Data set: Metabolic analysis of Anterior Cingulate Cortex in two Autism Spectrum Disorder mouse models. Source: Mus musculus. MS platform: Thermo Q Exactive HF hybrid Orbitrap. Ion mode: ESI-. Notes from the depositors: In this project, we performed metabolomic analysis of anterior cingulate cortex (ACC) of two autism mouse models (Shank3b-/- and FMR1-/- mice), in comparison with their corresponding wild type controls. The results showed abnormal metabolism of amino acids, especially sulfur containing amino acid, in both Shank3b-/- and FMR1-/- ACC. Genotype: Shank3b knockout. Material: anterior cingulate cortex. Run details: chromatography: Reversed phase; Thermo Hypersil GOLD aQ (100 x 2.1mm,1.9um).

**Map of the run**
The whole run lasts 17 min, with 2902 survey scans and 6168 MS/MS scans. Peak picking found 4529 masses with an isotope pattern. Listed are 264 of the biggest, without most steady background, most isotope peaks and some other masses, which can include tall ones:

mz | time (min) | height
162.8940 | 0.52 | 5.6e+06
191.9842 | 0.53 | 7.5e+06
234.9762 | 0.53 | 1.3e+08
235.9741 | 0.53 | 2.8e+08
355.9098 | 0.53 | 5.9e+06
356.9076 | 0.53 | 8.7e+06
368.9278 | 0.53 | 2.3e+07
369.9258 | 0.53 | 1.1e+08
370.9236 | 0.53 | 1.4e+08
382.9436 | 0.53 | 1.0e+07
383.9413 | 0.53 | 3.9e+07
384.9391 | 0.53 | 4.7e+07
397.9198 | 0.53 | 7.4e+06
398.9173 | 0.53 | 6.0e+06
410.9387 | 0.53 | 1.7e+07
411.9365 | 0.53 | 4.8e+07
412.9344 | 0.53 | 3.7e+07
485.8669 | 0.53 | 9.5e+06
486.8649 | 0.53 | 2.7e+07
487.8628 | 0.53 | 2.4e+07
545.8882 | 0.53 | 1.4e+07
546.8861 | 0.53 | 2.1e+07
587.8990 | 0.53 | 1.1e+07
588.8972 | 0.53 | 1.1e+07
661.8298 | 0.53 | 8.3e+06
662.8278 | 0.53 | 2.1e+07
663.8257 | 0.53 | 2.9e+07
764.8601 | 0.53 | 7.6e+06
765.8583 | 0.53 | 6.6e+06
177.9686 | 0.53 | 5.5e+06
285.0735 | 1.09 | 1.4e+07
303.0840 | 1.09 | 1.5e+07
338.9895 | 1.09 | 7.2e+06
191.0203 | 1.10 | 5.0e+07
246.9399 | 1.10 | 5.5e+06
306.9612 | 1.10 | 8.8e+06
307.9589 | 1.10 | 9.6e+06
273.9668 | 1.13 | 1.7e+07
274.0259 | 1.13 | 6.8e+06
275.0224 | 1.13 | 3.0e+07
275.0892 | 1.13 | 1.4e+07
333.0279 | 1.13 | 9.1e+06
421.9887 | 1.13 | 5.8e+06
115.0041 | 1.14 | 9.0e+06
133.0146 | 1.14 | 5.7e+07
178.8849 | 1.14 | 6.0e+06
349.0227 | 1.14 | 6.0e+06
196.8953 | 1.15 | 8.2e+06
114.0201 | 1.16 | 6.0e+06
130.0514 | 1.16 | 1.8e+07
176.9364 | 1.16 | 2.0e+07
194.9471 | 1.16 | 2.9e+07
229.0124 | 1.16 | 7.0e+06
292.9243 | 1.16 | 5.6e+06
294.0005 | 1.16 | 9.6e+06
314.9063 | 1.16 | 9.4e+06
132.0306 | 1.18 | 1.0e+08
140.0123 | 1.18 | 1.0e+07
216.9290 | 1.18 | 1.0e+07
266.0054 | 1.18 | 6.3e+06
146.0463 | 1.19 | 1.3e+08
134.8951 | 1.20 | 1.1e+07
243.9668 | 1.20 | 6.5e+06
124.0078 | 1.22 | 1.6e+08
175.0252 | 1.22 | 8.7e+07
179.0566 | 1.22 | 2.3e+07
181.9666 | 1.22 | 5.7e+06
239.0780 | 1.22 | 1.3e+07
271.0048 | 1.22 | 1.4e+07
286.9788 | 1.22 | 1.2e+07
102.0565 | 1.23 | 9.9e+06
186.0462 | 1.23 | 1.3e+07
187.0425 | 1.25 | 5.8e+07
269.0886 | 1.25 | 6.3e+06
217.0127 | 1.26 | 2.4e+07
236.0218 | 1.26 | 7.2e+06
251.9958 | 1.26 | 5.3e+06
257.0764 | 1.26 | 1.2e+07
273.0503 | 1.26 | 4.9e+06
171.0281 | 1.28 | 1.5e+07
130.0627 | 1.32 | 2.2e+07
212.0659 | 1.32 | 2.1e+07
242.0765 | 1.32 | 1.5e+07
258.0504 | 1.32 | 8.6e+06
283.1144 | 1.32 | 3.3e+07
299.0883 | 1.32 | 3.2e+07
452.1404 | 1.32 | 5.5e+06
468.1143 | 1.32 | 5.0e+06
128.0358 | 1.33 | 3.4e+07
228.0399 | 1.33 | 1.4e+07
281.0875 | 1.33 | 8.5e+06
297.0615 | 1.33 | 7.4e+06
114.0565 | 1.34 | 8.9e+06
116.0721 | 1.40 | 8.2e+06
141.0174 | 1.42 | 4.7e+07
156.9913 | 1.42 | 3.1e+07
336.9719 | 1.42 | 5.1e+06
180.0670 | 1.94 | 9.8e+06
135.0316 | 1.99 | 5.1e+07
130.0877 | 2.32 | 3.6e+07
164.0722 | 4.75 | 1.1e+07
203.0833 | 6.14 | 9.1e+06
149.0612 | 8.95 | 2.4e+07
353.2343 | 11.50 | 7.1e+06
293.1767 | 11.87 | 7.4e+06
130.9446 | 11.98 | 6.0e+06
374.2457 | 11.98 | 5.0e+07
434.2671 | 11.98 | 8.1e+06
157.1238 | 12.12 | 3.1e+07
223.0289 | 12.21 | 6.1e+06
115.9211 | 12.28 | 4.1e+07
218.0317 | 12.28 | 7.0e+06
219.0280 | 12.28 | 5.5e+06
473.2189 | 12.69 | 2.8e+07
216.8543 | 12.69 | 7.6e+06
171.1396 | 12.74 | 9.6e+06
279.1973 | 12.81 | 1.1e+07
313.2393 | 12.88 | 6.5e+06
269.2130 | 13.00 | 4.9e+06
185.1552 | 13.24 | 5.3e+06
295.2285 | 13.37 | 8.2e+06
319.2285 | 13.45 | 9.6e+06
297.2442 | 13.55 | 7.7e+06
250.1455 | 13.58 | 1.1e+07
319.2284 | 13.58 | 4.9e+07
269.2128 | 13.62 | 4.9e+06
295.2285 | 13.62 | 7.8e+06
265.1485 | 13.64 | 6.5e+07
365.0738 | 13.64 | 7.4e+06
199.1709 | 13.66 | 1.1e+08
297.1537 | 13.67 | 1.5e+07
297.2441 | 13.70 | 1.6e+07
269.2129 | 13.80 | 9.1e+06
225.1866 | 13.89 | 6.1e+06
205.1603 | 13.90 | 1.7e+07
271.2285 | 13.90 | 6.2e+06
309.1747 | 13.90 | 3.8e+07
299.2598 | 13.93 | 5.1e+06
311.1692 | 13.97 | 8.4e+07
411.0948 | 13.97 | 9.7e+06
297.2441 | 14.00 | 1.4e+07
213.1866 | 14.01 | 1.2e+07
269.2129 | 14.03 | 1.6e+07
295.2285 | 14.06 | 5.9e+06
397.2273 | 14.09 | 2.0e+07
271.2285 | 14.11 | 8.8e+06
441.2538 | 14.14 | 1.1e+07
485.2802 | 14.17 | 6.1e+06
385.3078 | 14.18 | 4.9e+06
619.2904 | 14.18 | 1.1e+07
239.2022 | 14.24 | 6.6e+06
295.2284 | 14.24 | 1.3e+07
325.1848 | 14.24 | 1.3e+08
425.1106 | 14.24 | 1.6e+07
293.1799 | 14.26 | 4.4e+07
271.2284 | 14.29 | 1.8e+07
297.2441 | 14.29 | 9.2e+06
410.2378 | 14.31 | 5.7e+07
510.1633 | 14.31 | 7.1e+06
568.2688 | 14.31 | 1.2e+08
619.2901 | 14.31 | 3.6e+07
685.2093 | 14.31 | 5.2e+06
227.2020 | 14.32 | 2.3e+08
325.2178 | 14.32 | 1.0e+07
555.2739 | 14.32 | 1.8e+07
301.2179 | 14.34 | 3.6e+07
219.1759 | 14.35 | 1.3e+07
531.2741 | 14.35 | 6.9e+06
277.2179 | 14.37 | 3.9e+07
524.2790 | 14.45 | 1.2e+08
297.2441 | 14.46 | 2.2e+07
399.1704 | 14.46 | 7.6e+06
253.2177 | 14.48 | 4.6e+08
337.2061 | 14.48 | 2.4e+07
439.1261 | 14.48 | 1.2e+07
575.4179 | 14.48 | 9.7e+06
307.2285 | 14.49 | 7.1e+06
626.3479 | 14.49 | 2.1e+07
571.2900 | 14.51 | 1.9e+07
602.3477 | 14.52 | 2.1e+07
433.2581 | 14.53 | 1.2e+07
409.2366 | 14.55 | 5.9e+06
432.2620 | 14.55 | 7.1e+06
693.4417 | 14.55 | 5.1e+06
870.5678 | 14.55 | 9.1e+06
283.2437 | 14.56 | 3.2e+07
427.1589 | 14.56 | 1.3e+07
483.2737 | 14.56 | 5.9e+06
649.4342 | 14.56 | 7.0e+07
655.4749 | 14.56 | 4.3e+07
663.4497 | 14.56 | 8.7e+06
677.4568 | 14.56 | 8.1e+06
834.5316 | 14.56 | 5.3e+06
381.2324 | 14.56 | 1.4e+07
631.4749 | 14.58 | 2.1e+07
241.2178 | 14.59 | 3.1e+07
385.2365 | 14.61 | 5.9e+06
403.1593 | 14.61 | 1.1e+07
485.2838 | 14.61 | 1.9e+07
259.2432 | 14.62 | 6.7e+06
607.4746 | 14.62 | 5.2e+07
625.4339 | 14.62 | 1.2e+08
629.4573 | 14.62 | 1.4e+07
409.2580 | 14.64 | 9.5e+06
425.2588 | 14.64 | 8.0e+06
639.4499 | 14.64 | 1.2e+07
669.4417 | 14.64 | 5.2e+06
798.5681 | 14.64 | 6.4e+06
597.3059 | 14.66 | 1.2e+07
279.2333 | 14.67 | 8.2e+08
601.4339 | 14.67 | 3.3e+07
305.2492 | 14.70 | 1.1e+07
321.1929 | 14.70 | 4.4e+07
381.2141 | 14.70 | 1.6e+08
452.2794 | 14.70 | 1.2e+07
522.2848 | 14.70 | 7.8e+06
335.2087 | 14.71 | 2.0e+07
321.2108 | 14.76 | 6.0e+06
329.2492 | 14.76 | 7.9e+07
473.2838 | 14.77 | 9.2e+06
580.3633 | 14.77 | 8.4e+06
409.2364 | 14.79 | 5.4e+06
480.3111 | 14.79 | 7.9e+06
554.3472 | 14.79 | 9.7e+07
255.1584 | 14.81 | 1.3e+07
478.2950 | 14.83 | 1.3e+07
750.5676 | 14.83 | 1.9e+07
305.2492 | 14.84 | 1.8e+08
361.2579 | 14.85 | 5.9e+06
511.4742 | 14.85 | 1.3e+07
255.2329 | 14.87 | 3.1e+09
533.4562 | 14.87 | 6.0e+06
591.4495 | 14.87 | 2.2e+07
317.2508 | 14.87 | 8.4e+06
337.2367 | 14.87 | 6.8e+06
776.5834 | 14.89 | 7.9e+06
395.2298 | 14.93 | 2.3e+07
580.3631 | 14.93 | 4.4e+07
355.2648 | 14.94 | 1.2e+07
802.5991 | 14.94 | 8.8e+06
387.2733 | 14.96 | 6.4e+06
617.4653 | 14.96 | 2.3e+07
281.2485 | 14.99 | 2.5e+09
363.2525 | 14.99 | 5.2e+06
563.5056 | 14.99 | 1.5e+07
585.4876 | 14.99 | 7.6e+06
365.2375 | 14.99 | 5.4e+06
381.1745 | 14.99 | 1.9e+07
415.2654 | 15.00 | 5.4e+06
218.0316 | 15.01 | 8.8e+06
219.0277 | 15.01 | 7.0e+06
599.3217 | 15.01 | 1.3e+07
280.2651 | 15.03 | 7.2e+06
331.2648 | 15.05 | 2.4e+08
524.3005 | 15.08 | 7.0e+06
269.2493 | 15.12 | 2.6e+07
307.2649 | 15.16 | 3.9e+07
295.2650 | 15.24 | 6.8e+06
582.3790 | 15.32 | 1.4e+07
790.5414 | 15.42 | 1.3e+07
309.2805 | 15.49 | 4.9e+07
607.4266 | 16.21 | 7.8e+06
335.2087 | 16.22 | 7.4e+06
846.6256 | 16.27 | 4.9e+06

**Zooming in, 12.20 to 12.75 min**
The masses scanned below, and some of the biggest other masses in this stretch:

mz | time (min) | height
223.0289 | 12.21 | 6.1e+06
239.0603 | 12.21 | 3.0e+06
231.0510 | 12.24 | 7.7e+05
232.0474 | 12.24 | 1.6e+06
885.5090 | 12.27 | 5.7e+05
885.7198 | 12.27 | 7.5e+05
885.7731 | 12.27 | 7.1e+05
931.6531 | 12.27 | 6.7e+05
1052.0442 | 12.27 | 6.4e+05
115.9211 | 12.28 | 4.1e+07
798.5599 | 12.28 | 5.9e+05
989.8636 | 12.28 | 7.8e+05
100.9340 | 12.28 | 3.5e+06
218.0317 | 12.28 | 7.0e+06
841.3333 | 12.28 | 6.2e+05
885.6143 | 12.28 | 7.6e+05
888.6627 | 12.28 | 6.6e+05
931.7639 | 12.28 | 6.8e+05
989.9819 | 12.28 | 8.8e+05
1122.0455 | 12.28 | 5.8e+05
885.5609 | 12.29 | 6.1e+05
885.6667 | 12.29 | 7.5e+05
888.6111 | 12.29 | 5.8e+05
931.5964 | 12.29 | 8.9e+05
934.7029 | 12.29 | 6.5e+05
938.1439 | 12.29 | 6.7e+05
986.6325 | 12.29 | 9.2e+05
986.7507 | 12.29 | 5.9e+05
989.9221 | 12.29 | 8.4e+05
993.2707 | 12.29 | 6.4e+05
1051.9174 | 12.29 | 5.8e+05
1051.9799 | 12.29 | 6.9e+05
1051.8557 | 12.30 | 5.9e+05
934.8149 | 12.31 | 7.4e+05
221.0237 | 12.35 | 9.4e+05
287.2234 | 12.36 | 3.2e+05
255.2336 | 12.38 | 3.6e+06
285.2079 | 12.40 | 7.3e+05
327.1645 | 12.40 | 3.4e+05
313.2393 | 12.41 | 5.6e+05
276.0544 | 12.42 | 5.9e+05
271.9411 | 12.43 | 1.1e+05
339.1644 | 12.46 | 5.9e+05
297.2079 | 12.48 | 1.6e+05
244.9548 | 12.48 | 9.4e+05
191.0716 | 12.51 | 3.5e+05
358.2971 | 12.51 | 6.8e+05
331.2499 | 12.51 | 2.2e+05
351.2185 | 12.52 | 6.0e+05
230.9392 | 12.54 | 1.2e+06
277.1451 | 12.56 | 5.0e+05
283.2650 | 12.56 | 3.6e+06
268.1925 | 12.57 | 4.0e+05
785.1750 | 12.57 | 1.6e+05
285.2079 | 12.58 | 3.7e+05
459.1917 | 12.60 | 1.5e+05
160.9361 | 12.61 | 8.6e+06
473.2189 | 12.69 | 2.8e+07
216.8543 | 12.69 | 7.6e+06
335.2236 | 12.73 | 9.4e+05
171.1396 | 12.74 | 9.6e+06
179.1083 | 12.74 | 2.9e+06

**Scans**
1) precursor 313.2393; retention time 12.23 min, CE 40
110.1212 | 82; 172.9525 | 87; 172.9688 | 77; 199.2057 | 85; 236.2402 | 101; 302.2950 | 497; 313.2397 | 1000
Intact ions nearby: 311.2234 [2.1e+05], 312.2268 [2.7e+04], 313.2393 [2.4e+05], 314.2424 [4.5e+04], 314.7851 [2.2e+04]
Tentative composition C18H33O4-.

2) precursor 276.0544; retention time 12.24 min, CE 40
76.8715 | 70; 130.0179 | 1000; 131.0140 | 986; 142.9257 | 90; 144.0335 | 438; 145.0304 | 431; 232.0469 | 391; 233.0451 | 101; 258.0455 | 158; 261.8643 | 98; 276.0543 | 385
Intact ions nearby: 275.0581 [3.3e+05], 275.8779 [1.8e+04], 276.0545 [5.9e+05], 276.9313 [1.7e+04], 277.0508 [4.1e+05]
Formula candidates: C13H11ClN3O2- 0.45. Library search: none.

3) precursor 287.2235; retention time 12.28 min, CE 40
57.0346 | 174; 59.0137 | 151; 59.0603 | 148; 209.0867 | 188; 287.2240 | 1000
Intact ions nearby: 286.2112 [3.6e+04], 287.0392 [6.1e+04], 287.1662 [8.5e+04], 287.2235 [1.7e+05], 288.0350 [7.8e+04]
The ion is C16H31O4-.

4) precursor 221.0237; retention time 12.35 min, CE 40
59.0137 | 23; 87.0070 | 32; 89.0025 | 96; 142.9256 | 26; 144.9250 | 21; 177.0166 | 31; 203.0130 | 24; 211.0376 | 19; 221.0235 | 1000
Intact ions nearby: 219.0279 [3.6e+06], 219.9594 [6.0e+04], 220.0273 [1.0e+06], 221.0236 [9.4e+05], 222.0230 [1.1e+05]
Mass differences fit H2O to 203.0130. Formula: undetermined. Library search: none.

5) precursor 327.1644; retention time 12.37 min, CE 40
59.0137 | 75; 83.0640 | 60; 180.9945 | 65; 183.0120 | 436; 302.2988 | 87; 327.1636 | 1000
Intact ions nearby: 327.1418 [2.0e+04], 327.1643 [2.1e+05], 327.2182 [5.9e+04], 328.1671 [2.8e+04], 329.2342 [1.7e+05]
Likely formula C17H28O4S ([M-H]-, ion C17H27O4S-). Estimated probability 0.92. Class: Benzene and substituted derivatives. This scan alone may not settle the call.
Annotated peaks:
59.0137 = C2H3O2-
183.0120 = C8H7O3S- loss of C9H20O
327.1636 = precursor

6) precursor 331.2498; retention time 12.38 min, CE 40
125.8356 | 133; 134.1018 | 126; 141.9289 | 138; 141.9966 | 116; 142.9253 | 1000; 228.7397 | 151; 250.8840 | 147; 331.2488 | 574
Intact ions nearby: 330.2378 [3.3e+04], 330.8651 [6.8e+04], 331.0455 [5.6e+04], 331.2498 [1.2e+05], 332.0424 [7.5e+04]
Tentative composition C18H35O5-. Another ion of the same compound would help confirm this. Much of the strong signal is not assigned to this ion. The spectrum may be mixed.

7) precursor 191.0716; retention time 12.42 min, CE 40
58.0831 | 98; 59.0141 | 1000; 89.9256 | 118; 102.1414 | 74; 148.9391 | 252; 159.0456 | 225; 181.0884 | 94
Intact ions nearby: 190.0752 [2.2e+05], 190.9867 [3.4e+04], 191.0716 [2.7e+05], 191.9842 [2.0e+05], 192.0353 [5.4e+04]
Mass differences fit CH4O to 159.0456. Formula candidates: C11H11O3- 0.83. If right, neutral C11H12O3, [M-H]-. Assuming C11H11O3-: assigned ions: 159.0456 C10H7O2-, 59.0141 C2H3O2-. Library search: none.

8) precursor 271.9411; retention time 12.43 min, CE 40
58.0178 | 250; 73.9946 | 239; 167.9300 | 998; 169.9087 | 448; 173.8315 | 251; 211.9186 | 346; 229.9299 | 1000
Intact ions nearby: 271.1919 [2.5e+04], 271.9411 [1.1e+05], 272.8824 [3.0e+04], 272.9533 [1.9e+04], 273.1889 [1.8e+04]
Likely inorganic or metal-containing ion. Estimated probability 0.80.

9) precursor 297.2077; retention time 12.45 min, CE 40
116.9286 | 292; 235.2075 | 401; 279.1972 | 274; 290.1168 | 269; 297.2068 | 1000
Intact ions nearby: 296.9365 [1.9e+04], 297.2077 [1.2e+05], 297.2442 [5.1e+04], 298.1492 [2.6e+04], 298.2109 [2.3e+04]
Likely formula C17H30O4 ([M-H]-, ion C17H29O4-). Estimated probability 0.80.
Annotated peaks:
235.2075 = C16H27O- loss of CH2O3
279.1972 = C17H27O3- loss of H2O
297.2068 = precursor

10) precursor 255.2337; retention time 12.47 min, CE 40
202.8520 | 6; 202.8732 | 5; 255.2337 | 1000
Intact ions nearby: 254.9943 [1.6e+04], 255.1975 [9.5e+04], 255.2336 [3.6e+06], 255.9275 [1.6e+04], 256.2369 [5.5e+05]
Tentative composition C16H31O2-. This scan alone may not settle the call.

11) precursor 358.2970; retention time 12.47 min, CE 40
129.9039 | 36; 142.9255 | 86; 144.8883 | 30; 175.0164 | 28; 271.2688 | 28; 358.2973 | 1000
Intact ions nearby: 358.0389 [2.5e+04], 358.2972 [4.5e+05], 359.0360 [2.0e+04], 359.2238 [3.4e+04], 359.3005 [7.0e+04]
Tentative composition C20H40NO4-. This scan alone may not settle the call.

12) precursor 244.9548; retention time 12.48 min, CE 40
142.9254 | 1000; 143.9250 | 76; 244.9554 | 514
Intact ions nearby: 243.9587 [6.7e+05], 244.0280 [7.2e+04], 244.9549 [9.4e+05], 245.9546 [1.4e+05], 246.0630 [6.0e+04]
C5H5BrF3N2O- fits the precursor's mass; [M-H]- of C5H6BrF3N2O. Structure not assigned.
Annotated peaks:
142.9254 = C3BrN2-
244.9554 = precursor

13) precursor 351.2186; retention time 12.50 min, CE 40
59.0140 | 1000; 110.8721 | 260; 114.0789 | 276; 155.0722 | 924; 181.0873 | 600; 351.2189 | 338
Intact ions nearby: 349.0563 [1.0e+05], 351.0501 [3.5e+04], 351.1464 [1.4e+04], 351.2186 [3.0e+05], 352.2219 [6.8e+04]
Likely formula C20H32O5 ([M-H]-, ion C20H31O5-). Estimated probability 0.86.
Annotated peaks:
59.0140 = C2H3O2-
155.0722 = C8H11O3- loss of C12H20O2
181.0873 = C10H13O3- loss of C10H18O2
351.2189 = precursor
Possible structures for C20H32O5 [M-H]- (probability):
CCCCCC=CC=CC1CC(C(O)CC=CCCCC(=O)O)OO1 (12%)
11-acetyl-12-formyl-8-hydroxyheptadeca-5,9-dienoic acid, CCCCCC(C=O)C(C=CC(O)CC=CCCCC(=O)O)C(C)=O (5%)
other (83%)

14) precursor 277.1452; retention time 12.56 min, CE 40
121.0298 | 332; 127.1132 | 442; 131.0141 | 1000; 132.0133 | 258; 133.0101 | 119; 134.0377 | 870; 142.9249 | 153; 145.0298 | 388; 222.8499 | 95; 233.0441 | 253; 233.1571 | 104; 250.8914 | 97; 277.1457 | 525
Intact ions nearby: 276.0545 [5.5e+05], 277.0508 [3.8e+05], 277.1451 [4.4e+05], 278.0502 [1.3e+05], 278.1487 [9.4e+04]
Likely formula C16H22O4 ([M-H]-, ion C16H21O4-). Estimated probability 1.00.
Annotated peaks:
121.0298 = C7H5O2- loss of C9H16O2
127.1132 = C8H15O- loss of C8H6O3
134.0377 = C8H6O2-•
145.0298 = C9H5O2- loss of C7H16O2
277.1457 = precursor
Possible structures for C16H22O4 [M-H]- (probability):
Octyl hydrogen phthalate, CCCCCCCCOC(=O)c1ccccc1C(=O)O (25%)
MEHP, CCCCC(CC)COC(=O)c1ccccc1C(=O)O (13%)
other (62%)

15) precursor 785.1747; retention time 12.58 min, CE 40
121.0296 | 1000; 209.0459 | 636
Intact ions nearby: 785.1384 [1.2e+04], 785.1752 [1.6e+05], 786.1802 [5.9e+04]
Tentatively O=C(O)c1ccc(C(=O)OCCOC(=O)c2ccc(C(=O)OCCOC(=O)c3ccc(C(=O)OCCOC(=O)c4ccc(C(=O)OCCO)cc4)cc3)cc2)cc1 (C40H34O17, [M-H]-). This scan alone may not settle the call. Estimated probability 0.61.
Annotated peaks:
121.0296 = C7H5O2-
209.0459 = C10H9O5-
Possible structures for C40H34O17 [M-H]- (probability):
O=C(O)c1ccc(C(=O)OCCOC(=O)c2ccc(C(=O)OCCOC(=O)c3ccc(C(=O)OCCOC(=O)c4ccc(C(=O)OCCO)cc4)cc3)cc2)cc1 (61%)
other (39%)

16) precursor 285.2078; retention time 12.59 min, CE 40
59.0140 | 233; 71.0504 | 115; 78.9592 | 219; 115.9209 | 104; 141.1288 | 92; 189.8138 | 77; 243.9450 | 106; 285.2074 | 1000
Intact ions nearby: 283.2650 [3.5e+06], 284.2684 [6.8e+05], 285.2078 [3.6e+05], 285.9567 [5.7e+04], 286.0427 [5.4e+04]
Tentative composition C16H29O4-.

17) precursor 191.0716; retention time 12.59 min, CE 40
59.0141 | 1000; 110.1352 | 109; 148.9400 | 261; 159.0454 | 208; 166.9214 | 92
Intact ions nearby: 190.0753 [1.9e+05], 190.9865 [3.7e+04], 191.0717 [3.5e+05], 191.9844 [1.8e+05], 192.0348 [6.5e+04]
Mass differences fit CH4O to 159.0454. Formula candidates: C11H11O3- 0.73. If right, neutral C11H12O3, [M-H]-. Assuming C11H11O3-: assigned ions: 159.0454 C10H7O2-, 59.0141 C2H3O2-. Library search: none.

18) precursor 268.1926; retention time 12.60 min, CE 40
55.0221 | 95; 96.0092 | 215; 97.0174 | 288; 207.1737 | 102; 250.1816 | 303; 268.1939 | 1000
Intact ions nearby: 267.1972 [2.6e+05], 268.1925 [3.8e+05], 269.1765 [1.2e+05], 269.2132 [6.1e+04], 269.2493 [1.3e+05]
Tentative composition C15H26NO3-. Estimated probability 0.81.
Annotated peaks:
96.0092 = C4H2NO2- loss of C11H24O
97.0174 = C4H3NO2-•
250.1816 = C15H24NO2- loss of H2O
268.1939 = precursor
Possible structures for C15H27NO3 [M-H]- (probability):
11-(2-methylprop-2-enoylamino)undecanoic acid, C=C(C)C(=O)NCCCCCCCCCCC(=O)O (22%)
other (78%)

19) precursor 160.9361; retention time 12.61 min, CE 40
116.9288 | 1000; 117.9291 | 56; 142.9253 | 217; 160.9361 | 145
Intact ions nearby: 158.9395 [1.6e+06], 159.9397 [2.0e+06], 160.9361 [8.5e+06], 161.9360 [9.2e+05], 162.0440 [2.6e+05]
Likely inorganic or metal-containing ion. Estimated probability 0.80.

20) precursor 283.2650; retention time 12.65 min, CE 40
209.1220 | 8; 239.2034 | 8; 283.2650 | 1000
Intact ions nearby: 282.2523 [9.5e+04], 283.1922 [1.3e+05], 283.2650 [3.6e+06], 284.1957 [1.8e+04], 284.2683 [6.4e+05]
The ion is C18H35O2-. This scan alone may not settle the call.

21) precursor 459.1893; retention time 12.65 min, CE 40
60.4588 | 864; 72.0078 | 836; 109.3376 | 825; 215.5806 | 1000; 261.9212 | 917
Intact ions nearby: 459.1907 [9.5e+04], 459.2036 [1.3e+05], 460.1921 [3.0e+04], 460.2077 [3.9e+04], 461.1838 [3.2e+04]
Tentative composition C25H26F3N2O3-. This scan alone may not settle the call. Much of the strong signal is not assigned to this ion. The spectrum may be mixed.

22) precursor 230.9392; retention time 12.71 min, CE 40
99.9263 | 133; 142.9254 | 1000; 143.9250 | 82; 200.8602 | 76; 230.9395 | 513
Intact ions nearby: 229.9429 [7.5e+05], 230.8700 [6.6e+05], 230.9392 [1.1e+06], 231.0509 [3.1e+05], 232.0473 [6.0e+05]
Likely inorganic or metal-containing ion. Estimated probability 0.80.

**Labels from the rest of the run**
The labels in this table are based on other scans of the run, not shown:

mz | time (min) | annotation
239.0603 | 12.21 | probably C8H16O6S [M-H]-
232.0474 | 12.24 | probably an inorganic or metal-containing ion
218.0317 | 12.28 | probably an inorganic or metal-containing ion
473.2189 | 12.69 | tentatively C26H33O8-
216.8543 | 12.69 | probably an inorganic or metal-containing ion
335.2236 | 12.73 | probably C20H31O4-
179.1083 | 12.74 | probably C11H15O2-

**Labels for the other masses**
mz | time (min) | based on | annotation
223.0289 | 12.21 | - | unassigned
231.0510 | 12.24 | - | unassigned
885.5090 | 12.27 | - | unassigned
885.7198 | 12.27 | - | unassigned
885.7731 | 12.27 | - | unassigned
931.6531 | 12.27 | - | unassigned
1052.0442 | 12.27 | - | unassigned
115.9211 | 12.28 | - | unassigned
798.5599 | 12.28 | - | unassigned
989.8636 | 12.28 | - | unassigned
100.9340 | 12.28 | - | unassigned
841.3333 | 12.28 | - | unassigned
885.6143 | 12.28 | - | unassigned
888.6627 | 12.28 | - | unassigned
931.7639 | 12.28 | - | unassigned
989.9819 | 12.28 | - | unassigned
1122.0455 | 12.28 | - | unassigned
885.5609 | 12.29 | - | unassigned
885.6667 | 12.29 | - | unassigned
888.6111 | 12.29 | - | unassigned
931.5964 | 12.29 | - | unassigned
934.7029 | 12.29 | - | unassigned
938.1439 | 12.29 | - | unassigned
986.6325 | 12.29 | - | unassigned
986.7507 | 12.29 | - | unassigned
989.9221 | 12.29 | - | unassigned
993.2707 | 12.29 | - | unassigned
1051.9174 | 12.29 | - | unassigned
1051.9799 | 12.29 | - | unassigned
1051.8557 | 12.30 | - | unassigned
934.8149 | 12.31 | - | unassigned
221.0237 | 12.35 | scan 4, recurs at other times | unassigned (perhaps background, or a peak's tail)
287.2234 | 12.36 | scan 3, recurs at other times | probably C16H31O4- (perhaps background, or a peak's tail)
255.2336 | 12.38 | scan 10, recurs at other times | tentatively C16H31O2- (perhaps background, or a peak's tail)
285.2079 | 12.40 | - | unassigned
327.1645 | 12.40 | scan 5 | probably C17H28O4S [M-H]-
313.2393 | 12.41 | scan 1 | tentatively C18H33O4-
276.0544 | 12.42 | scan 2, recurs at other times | unassigned (perhaps background, or a peak's tail)
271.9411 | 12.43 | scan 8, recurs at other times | probably an inorganic or metal-containing ion (perhaps background, or a peak's tail)
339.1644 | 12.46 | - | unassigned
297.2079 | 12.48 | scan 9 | probably C17H30O4 [M-H]-
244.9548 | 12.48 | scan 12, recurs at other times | probably C5H6BrF3N2O [M-H]- (perhaps background, or a peak's tail)
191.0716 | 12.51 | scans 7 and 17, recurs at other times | unassigned (perhaps background, or a peak's tail)
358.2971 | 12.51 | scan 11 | tentatively C20H40NO4-
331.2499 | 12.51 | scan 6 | tentatively C18H35O5- (the spectrum may be mixed)
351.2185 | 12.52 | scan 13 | probably C20H32O5 [M-H]-
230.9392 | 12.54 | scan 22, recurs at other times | probably an inorganic or metal-containing ion (perhaps background, or a peak's tail)
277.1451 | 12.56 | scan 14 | probably C16H22O4 [M-H]-
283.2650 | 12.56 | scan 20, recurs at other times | probably C18H35O2- (perhaps background, or a peak's tail)
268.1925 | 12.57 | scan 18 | tentatively C15H26NO3-
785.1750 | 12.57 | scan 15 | tentatively O=C(O)c1ccc(C(=O)OCCOC(=O)c2ccc(C(=O)OCCOC(=O)c3ccc(C(=O)OCCOC(=O)c4ccc(C(=O)OCCO)cc4)cc3)cc2)cc1, C40H34O17 [M-H]-, usually a lab contaminant
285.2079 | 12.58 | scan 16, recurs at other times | tentatively C16H29O4- (perhaps background, or a peak's tail)
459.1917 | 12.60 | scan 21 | tentatively C25H26F3N2O3- (the spectrum may be mixed)
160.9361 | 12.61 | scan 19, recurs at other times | probably an inorganic or metal-containing ion (perhaps background, or a peak's tail)
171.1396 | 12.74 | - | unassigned